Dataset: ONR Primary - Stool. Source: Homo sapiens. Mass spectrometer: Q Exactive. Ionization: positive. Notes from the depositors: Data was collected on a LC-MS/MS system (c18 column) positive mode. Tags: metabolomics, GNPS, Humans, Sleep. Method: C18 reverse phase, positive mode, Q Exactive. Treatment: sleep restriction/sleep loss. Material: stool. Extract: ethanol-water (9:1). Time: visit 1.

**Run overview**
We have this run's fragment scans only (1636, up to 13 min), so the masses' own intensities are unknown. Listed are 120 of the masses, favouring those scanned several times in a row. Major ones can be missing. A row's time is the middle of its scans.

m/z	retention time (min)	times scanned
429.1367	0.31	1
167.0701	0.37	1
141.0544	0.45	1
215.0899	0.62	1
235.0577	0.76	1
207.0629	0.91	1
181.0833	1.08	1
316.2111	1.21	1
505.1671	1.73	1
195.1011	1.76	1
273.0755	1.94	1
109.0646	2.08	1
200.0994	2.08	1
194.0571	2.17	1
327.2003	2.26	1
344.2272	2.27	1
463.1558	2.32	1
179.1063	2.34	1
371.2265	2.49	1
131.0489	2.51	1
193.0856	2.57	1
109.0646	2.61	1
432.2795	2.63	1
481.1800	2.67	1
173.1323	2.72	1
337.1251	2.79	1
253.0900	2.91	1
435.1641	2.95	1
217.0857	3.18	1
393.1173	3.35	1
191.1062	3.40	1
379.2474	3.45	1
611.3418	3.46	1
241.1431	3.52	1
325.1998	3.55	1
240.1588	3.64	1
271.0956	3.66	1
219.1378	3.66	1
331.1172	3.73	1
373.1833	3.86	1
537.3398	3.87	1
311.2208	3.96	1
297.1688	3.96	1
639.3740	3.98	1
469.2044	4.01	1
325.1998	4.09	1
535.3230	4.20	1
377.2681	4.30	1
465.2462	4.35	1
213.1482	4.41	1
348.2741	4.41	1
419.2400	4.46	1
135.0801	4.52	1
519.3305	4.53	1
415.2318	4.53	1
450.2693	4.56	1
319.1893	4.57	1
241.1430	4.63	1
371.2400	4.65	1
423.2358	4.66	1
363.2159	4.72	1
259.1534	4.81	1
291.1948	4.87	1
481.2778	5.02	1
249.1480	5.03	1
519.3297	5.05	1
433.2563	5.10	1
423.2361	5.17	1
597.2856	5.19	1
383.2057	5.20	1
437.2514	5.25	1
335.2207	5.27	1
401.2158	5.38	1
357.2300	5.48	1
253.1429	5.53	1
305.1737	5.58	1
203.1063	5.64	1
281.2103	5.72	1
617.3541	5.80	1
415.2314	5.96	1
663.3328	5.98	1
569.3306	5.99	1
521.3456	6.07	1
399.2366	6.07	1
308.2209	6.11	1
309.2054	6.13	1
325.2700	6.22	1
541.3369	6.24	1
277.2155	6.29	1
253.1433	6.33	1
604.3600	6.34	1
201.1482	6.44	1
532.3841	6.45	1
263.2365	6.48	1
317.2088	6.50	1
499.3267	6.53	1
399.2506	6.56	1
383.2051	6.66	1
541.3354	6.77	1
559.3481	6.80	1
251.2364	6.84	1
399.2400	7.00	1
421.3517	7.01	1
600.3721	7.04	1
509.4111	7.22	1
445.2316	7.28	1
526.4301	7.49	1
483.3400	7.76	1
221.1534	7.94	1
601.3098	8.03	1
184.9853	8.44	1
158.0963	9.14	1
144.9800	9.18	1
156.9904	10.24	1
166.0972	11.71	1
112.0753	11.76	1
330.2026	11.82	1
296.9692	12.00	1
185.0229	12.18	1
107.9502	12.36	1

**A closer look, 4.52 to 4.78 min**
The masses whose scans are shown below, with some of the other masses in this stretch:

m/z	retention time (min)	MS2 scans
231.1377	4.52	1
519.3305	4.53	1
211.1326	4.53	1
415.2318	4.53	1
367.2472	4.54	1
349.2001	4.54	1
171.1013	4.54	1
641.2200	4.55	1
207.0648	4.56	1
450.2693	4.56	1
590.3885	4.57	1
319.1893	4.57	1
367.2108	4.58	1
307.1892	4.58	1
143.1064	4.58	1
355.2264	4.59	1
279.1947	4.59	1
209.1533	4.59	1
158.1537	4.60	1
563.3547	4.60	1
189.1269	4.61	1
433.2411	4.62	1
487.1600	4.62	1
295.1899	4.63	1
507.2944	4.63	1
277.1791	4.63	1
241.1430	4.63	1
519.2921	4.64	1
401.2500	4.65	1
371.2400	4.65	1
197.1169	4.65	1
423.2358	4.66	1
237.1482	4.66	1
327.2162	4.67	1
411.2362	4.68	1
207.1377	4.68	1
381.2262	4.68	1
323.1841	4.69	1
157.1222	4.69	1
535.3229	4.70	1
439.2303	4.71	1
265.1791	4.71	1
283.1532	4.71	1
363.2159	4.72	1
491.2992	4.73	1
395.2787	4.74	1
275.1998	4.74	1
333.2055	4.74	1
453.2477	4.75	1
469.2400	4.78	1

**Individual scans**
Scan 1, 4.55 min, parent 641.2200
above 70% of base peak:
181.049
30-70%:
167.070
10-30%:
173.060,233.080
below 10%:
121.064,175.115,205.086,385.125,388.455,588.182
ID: Tentative composition C33H37O13+. Confidence 0.57.
Fragment ions: 121.064 = C8H9O+; 167.070 = C9H11O3+; 173.060 = C11H9O2+; 181.049 = C9H9O4+; 205.086 = C12H13O3+; 233.080 = C13H13O4+

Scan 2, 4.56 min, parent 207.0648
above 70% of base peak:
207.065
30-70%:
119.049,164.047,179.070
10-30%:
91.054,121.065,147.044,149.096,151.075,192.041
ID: Ion formula C11H11O4+; adduct and structure open. Confidence 1.00.
Fragment ions: 91.054 = C7H7+; 119.049 = C8H7O+ loss of C3H4O3; 121.065 = C8H9O+ loss of C3H2O3; 147.044 = C9H7O2+ loss of C2H4O2; 151.075 = C9H11O2+ loss of C2O2; 164.047 = C9H8O3+•; 179.070 = C10H11O3+ loss of CO; 192.041 = C10H8O4+•; 207.065 = C11H11O4+ (precursor)

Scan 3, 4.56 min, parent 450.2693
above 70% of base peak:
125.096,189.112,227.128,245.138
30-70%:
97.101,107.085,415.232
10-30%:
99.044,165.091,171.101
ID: Tentative composition C21H40NO9+.
Fragment ions: 97.101 = C7H13+; 99.044 = C5H7O2+; 107.085 = C8H11+; 165.091 = C10H13O2+; 171.101 = C9H15O3+; 189.112 = C9H17O4+; 227.128 = C12H19O4+; 245.138 = C12H21O5+; 415.232 = C21H35O8+ loss of H2O + NH3

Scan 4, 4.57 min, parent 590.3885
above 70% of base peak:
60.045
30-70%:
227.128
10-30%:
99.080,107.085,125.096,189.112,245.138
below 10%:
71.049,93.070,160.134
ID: Tentative formulas, best first: C30H56NO10+ 0.82. Assuming C30H56NO10+: peaks explained: 245.138 C12H21O5+, 227.128 C12H19O4+, 189.112 C9H17O4+, 160.134 C8H18NO2+, 107.085 C8H11+, 99.080 C6H11O+, 93.070 C7H9+, 71.049 C4H7O+.

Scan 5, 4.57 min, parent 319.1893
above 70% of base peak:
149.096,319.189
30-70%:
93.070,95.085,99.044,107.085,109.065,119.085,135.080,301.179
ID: Ion formula C19H27O4+; adduct and structure open. Confidence 0.93.
Fragment ions: 93.070 = C7H9+; 95.085 = C7H11+; 99.044 = C5H7O2+; 107.085 = C8H11+; 109.065 = C7H9O+; 119.085 = C9H11+; 149.096 = C10H13O+; 301.179 = C19H25O3+ loss of H2O; 319.189 = C19H27O4+ (precursor)

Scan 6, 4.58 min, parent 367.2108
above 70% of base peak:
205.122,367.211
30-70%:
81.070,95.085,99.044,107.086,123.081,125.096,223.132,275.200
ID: Ion formula C20H31O6+; adduct and structure open. Another ion of the same compound would help confirm this. Confidence 0.96.
Fragment ions: 81.070 = C6H9+; 95.085 = C7H11+; 99.044 = C5H7O2+; 107.086 = C8H11+; 205.122 = C13H17O2+; 223.132 = C13H19O3+; 275.200 = C18H27O2+ loss of C2H4O4; 367.211 = C20H31O6+ (precursor)

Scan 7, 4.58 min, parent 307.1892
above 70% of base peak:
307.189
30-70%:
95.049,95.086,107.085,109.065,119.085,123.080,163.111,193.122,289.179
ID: Ion formula C18H27O4+; adduct and structure open. Confidence 0.97.
Fragment ions: 95.049 = C6H7O+; 95.086 = C7H11+; 107.085 = C8H11+; 109.065 = C7H9O+; 119.085 = C9H11+; 163.111 = C11H15O+; 193.122 = C12H17O2+; 289.179 = C18H25O3+ loss of H2O; 307.189 = C18H27O4+ (precursor)

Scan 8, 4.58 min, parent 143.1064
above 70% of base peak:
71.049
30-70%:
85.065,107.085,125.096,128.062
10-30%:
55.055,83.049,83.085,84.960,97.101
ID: Ion formula C8H15O2+; adduct and structure open. Confidence 1.00.
Fragment ions: 55.055 = C4H7+ loss of C4H8O2; 71.049 = C4H7O+ loss of C4H8O; 83.049 = C5H7O+ loss of C3H8O; 83.085 = C6H11+ loss of C2H4O2; 85.065 = C5H9O+ loss of C3H6O; 97.101 = C7H13+ loss of CH2O2; 107.085 = C8H11+ loss of 2 H2O

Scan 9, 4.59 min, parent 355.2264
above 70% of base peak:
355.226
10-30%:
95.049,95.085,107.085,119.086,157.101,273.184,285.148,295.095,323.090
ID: Ion formula C23H31O3+; adduct and structure open. Confidence 0.98.
Fragment ions: 95.049 = C6H7O+; 95.085 = C7H11+; 107.085 = C8H11+; 119.086 = C9H11+; 157.101 = C12H13+; 273.184 = C18H25O2+ loss of C5H6O; 285.148 = C18H21O3+ loss of C5H10; 355.226 = C23H31O3+ (precursor)

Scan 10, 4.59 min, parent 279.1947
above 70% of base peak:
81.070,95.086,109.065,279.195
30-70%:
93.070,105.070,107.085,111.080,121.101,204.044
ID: Ion formula C17H27O3+; adduct and structure open. Confidence 0.99.
Fragment ions: 81.070 = C6H9+; 93.070 = C7H9+; 95.086 = C7H11+; 105.070 = C8H9+; 107.085 = C8H11+; 109.065 = C7H9O+; 111.080 = C7H11O+; 279.195 = C17H27O3+ (precursor)

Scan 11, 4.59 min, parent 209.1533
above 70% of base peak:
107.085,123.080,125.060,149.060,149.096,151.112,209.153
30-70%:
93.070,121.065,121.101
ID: Ion C13H21O2+, likely [M+H]+ of C13H20O2; structure open. Confidence 0.94.
Fragment ions: 93.070 = C7H9+; 107.085 = C8H11+; 121.065 = C8H9O+ loss of C5H12O; 125.060 = C7H9O2+ loss of C6H12; 149.096 = C10H13O+ loss of C3H8O; 151.112 = C10H15O+ loss of C3H6O; 209.153 = C13H21O2+ (precursor)
Candidates for C13H20O2 [M+H]+, with the chance of each: CC(=O)C=CC1C(C)=CC(O)CC1(C)C, p=6%; CC(=O)C=CC12OC1(C)CCCC2(C)C, p=5%; none of these, p=89%

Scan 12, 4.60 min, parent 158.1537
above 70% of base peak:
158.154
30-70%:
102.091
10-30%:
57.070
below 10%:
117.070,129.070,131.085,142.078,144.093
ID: Tentative composition C9H20NO+. The call may need more than this one scan. Confidence 0.84.
Fragment ions: 57.070 = C4H9+; 102.091 = C5H12NO+ loss of C4H8; 158.154 = C9H20NO+ (precursor)

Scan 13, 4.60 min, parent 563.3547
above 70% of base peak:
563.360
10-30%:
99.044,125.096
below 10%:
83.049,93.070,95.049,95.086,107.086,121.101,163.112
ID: By mass alone: 163.112 C11H15O+, 107.086 C8H11+, 99.044 C5H7O2+, 95.086 C7H11+, 95.049 C6H7O+, 93.070 C7H9+, 83.049 C5H7O+. Tentative formulas, best first: C30H52NaO8+ 0.22.

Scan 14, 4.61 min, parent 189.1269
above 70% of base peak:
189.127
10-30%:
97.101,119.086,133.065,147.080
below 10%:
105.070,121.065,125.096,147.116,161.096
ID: Ion formula C13H17O+; adduct and structure open. Confidence 1.00.
Fragment ions: 97.101 = C7H13+ loss of C6H4O; 105.070 = C8H9+ loss of C5H8O; 119.086 = C9H11+ loss of C4H6O; 121.065 = C8H9O+ loss of C5H8; 133.065 = C9H9O+ loss of C4H8; 147.080 = C10H11O+ loss of C3H6; 147.116 = C11H15+ loss of C2H2O; 161.096 = C11H13O+ loss of C2H4; 189.127 = C13H17O+ (precursor)

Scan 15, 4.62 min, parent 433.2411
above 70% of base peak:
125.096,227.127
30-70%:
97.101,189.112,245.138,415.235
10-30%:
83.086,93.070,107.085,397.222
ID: Tentative composition C21H37O9+.
Fragment ions: 83.086 = C6H11+; 93.070 = C7H9+; 97.101 = C7H13+; 107.085 = C8H11+; 189.112 = C9H17O4+; 227.127 = C12H19O4+; 245.138 = C12H21O5+; 397.222 = C21H33O7+ loss of 2 H2O

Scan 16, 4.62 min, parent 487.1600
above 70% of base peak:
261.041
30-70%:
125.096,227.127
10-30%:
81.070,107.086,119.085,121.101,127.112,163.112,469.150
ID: Losses from the precursor: H2O to 469.150. Tentative formulas, best first: C26H23N4O6+ 0.54. The first would be C26H22N4O6 as [M+H]+. Assuming C26H23N4O6+: peaks explained: 469.150 C26H21N4O5+, 163.112 C11H15O+, 119.085 C9H11+, 107.086 C8H11+, 81.070 C6H9+.

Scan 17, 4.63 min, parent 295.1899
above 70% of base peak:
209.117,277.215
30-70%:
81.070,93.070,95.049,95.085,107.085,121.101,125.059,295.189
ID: Ion formula C17H27O4+; adduct and structure open. Confidence 1.00.
Fragment ions: 81.070 = C6H9+; 93.070 = C7H9+; 95.049 = C6H7O+; 95.085 = C7H11+; 107.085 = C8H11+; 125.059 = C7H9O2+; 209.117 = C12H17O3+ loss of C5H10O; 295.189 = C17H27O4+ (precursor)

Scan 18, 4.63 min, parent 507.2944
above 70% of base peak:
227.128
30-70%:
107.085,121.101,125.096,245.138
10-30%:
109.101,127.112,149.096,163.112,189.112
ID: Tentative composition C28H43O8+. The call may need more than this one scan. Confidence 0.58.
Fragment ions: 107.085 = C8H11+; 109.101 = C8H13+; 127.112 = C8H15O+; 149.096 = C10H13O+; 163.112 = C11H15O+; 189.112 = C9H17O4+; 227.128 = C12H19O4+; 245.138 = C12H21O5+

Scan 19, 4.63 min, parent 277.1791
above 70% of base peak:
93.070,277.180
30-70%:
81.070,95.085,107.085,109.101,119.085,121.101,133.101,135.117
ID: Ion formula C17H25O3+; adduct and structure open. Confidence 0.99.
Fragment ions: 81.070 = C6H9+; 93.070 = C7H9+; 95.085 = C7H11+; 107.085 = C8H11+; 109.101 = C8H13+; 119.085 = C9H11+; 133.101 = C10H13+; 135.117 = C10H15+; 277.180 = C17H25O3+ (precursor)

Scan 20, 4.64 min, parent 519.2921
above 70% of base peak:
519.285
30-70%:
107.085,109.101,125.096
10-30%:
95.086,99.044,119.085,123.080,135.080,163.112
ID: By mass alone: 163.112 C11H15O+, 119.085 C9H11+, 109.101 C8H13+, 107.085 C8H11+, 99.044 C5H7O2+, 95.086 C7H11+. Tentative formulas, best first: C27H44NaO8+ 0.29.

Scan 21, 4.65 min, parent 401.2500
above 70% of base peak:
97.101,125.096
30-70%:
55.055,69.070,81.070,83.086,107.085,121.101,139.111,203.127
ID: By mass alone: 139.111 C9H15O+, 107.085 C8H11+, 97.101 C7H13+, 83.086 C6H11+, 81.070 C6H9+, 69.070 C5H9+, 55.055 C4H7+. Tentative formulas, best first: C19H38NaO7+ 0.24.

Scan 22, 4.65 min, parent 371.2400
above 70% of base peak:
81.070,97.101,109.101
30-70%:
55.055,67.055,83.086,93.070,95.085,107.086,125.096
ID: By mass alone: 109.101 C8H13+, 107.086 C8H11+, 97.101 C7H13+, 95.085 C7H11+, 93.070 C7H9+, 83.086 C6H11+, 81.070 C6H9+, 67.055 C5H7+, 55.055 C4H7+. Tentative formulas, best first: C18H36NaO6+ 0.12.

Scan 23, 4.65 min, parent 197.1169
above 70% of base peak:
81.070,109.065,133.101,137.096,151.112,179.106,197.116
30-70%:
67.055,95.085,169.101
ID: Ion formula C11H17O3+; adduct and structure open. Confidence 0.99.
Fragment ions: 67.055 = C5H7+; 81.070 = C6H9+; 95.085 = C7H11+; 109.065 = C7H9O+ loss of C4H8O2; 133.101 = C10H13+ loss of CH2O2 + H2O; 137.096 = C9H13O+ loss of C2H4O2; 151.112 = C10H15O+ loss of CH2O2; 179.106 = C11H15O2+ loss of H2O; 197.116 = C11H17O3+ (precursor)

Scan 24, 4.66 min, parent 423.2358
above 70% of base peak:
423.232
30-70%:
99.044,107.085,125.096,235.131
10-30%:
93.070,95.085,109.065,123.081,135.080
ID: By mass alone: 109.065 C7H9O+, 107.085 C8H11+, 99.044 C5H7O2+, 95.085 C7H11+, 93.070 C7H9+.

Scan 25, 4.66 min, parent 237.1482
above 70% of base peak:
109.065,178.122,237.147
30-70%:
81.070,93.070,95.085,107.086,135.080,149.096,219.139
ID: Ion formula C14H21O3+; adduct and structure open. Confidence 1.00.
Fragment ions: 81.070 = C6H9+; 93.070 = C7H9+; 95.085 = C7H11+; 107.086 = C8H11+; 109.065 = C7H9O+; 149.096 = C10H13O+ loss of C4H8O2; 219.139 = C14H19O2+ loss of H2O; 237.147 = C14H21O3+ (precursor)

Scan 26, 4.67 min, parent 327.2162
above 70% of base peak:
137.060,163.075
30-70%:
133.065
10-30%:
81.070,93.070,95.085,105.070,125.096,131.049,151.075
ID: Ion formula C18H31O5+; adduct and structure open. Confidence 0.93.
Fragment ions: 81.070 = C6H9+; 93.070 = C7H9+; 95.085 = C7H11+; 105.070 = C8H9+; 131.049 = C9H7O+; 133.065 = C9H9O+; 137.060 = C8H9O2+; 151.075 = C9H11O2+; 163.075 = C10H11O2+

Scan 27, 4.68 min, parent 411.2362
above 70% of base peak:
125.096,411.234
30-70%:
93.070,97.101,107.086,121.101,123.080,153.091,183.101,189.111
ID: Tentative formulas, best first: C22H35O7+ 0.79. The first would be C22H34O7 as [M+H]+. Assuming C22H35O7+: peaks explained: 189.111 C9H17O4+, 183.101 C10H15O3+, 153.091 C9H13O2+, 107.086 C8H11+, 97.101 C7H13+, 93.070 C7H9+.

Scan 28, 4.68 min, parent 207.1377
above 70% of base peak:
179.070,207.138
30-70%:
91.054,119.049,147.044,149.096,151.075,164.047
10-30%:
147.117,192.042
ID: Ion formula C13H19O2+; adduct and structure open. Confidence 0.99.
Fragment ions: 91.054 = C7H7+; 119.049 = C8H7O+ loss of C5H12O; 147.117 = C11H15+ loss of C2H4O2; 149.096 = C10H13O+ loss of C3H6O; 151.075 = C9H11O2+ loss of C4H8; 207.138 = C13H19O2+ (precursor)

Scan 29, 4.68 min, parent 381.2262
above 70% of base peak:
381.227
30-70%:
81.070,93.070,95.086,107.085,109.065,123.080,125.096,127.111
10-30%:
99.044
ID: Tentative composition C21H33O6+. Confidence 0.64.
Fragment ions: 81.070 = C6H9+; 93.070 = C7H9+; 95.086 = C7H11+; 99.044 = C5H7O2+; 107.085 = C8H11+; 109.065 = C7H9O+; 127.111 = C8H15O+; 381.227 = C21H33O6+ (precursor)

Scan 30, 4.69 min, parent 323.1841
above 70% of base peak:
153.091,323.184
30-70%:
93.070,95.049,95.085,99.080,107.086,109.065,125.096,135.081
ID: Tentative composition C18H27O5+. This scan alone may not settle the call. Confidence 0.77.
Fragment ions: 93.070 = C7H9+; 95.049 = C6H7O+; 95.085 = C7H11+; 99.080 = C6H11O+; 107.086 = C8H11+; 109.065 = C7H9O+; 153.091 = C9H13O2+; 323.184 = C18H27O5+ (precursor)

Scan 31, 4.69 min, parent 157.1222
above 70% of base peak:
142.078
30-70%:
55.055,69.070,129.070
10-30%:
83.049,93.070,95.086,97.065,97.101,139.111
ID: Ion C9H17O2+, likely [M+H]+ of C9H16O2; structure open. Confidence 0.80.
Fragment ions: 55.055 = C4H7+; 69.070 = C5H9+ loss of C4H8O2; 83.049 = C5H7O+ loss of C4H10O; 93.070 = C7H9+; 95.086 = C7H11+ loss of C2H6O2; 97.065 = C6H9O+ loss of C3H8O; 97.101 = C7H13+ loss of C2H4O2; 139.111 = C9H15O+ loss of H2O
Candidates for C9H16O2 [M+H]+, with the chance of each: Delta-nonalactone, CCCCC1CCCC(=O)O1, p=8%; Allyl hexanoate, C=CCOC(=O)CCCCC, p=4%; none of these, p=88%

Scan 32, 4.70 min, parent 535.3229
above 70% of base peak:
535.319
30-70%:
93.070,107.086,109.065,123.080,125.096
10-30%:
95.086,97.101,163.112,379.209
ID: By mass alone: 163.112 C11H15O+, 109.065 C7H9O+, 107.086 C8H11+, 97.101 C7H13+, 95.086 C7H11+, 93.070 C7H9+. Tentative formulas, best first: C28H48NaO8+ 0.25.

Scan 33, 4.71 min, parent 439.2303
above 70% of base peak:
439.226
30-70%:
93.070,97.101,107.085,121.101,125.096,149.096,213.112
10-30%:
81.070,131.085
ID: By mass alone: 149.096 C10H13O+, 131.085 C10H11+, 107.085 C8H11+, 97.101 C7H13+, 93.070 C7H9+, 81.070 C6H9+. Tentative formulas, best first: C23H35O8+ 0.18.

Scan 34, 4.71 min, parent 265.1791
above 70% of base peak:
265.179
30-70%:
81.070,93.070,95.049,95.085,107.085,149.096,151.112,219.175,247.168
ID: Ion formula C16H25O3+; adduct and structure open. Confidence 1.00.
Fragment ions: 81.070 = C6H9+; 93.070 = C7H9+; 95.049 = C6H7O+; 95.085 = C7H11+; 107.085 = C8H11+; 149.096 = C10H13O+; 151.112 = C10H15O+; 219.175 = C15H23O+ loss of CH2O2; 247.168 = C16H23O2+ loss of H2O; 265.179 = C16H25O3+ (precursor)

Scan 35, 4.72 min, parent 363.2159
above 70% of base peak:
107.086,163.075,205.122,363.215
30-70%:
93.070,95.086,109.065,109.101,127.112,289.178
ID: Ion formula C21H31O5+; adduct and structure open. Confidence 0.99.
Fragment ions: 93.070 = C7H9+; 95.086 = C7H11+; 107.086 = C8H11+; 109.065 = C7H9O+; 109.101 = C8H13+; 127.112 = C8H15O+; 163.075 = C10H11O2+; 205.122 = C13H17O2+; 363.215 = C21H31O5+ (precursor)

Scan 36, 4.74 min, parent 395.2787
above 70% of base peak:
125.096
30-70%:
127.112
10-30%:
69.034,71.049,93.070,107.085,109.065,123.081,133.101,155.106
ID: The ion is best explained as C23H39O5+.
Fragment ions: 69.034 = C4H5O+; 71.049 = C4H7O+; 93.070 = C7H9+; 107.085 = C8H11+; 109.065 = C7H9O+; 127.112 = C8H15O+; 133.101 = C10H13+; 155.106 = C9H15O2+

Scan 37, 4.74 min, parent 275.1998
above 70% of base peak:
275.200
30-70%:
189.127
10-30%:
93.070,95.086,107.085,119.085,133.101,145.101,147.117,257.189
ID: Ion formula C18H27O2+; adduct and structure open. Confidence 1.00.
Fragment ions: 93.070 = C7H9+; 95.086 = C7H11+; 107.085 = C8H11+; 119.085 = C9H11+; 133.101 = C10H13+; 145.101 = C11H13+; 147.117 = C11H15+; 189.127 = C13H17O+ loss of C5H10O; 257.189 = C18H25O+ loss of H2O; 275.200 = C18H27O2+ (precursor)

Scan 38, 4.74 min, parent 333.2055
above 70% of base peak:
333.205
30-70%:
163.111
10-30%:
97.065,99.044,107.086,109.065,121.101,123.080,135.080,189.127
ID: Ion formula C20H29O4+; adduct and structure open. Confidence 1.00.
Fragment ions: 97.065 = C6H9O+; 99.044 = C5H7O2+; 107.086 = C8H11+; 109.065 = C7H9O+; 163.111 = C11H15O+; 189.127 = C13H17O+; 333.205 = C20H29O4+ (precursor)

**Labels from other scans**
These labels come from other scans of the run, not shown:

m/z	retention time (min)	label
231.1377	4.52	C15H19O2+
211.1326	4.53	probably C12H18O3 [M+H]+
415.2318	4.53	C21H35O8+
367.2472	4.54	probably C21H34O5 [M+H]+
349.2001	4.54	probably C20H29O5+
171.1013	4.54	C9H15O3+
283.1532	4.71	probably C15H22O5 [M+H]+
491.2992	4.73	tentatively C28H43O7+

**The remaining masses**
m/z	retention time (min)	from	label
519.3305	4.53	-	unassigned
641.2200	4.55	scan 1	tentatively C33H37O13+
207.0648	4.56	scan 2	C11H11O4+
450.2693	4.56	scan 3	tentatively C21H40NO9+
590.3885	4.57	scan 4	unassigned
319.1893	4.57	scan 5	C19H27O4+
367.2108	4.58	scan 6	probably C20H31O6+
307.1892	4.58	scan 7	C18H27O4+
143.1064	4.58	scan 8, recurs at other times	C8H15O2+ (perhaps background, or a peak's tail)
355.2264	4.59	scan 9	C23H31O3+
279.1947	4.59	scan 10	C17H27O3+
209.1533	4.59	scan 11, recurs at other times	probably C13H20O2 [M+H]+ (perhaps background, or a peak's tail)
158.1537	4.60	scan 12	tentatively C9H20NO+
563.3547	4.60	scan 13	unassigned
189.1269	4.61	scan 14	C13H17O+
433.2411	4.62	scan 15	tentatively C21H37O9+
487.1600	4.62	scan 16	unassigned
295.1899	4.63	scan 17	C17H27O4+
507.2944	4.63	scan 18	tentatively C28H43O8+
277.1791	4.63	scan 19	C17H25O3+
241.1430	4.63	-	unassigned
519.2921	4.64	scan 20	unassigned
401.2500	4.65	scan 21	unassigned
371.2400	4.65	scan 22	unassigned
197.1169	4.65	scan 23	C11H17O3+
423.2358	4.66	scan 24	unassigned
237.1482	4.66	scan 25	C14H21O3+
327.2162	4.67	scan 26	C18H31O5+
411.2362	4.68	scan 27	unassigned
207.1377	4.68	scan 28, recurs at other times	C13H19O2+ (perhaps background, or a peak's tail)
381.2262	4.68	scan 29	tentatively C21H33O6+
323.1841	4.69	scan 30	tentatively C18H27O5+
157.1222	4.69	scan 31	probably C9H16O2 [M+H]+
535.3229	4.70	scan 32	unassigned
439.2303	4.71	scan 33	unassigned
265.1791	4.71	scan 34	C16H25O3+
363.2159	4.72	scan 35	C21H31O5+
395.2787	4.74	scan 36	C23H39O5+
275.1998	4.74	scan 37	C18H27O2+
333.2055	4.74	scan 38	C20H29O4+
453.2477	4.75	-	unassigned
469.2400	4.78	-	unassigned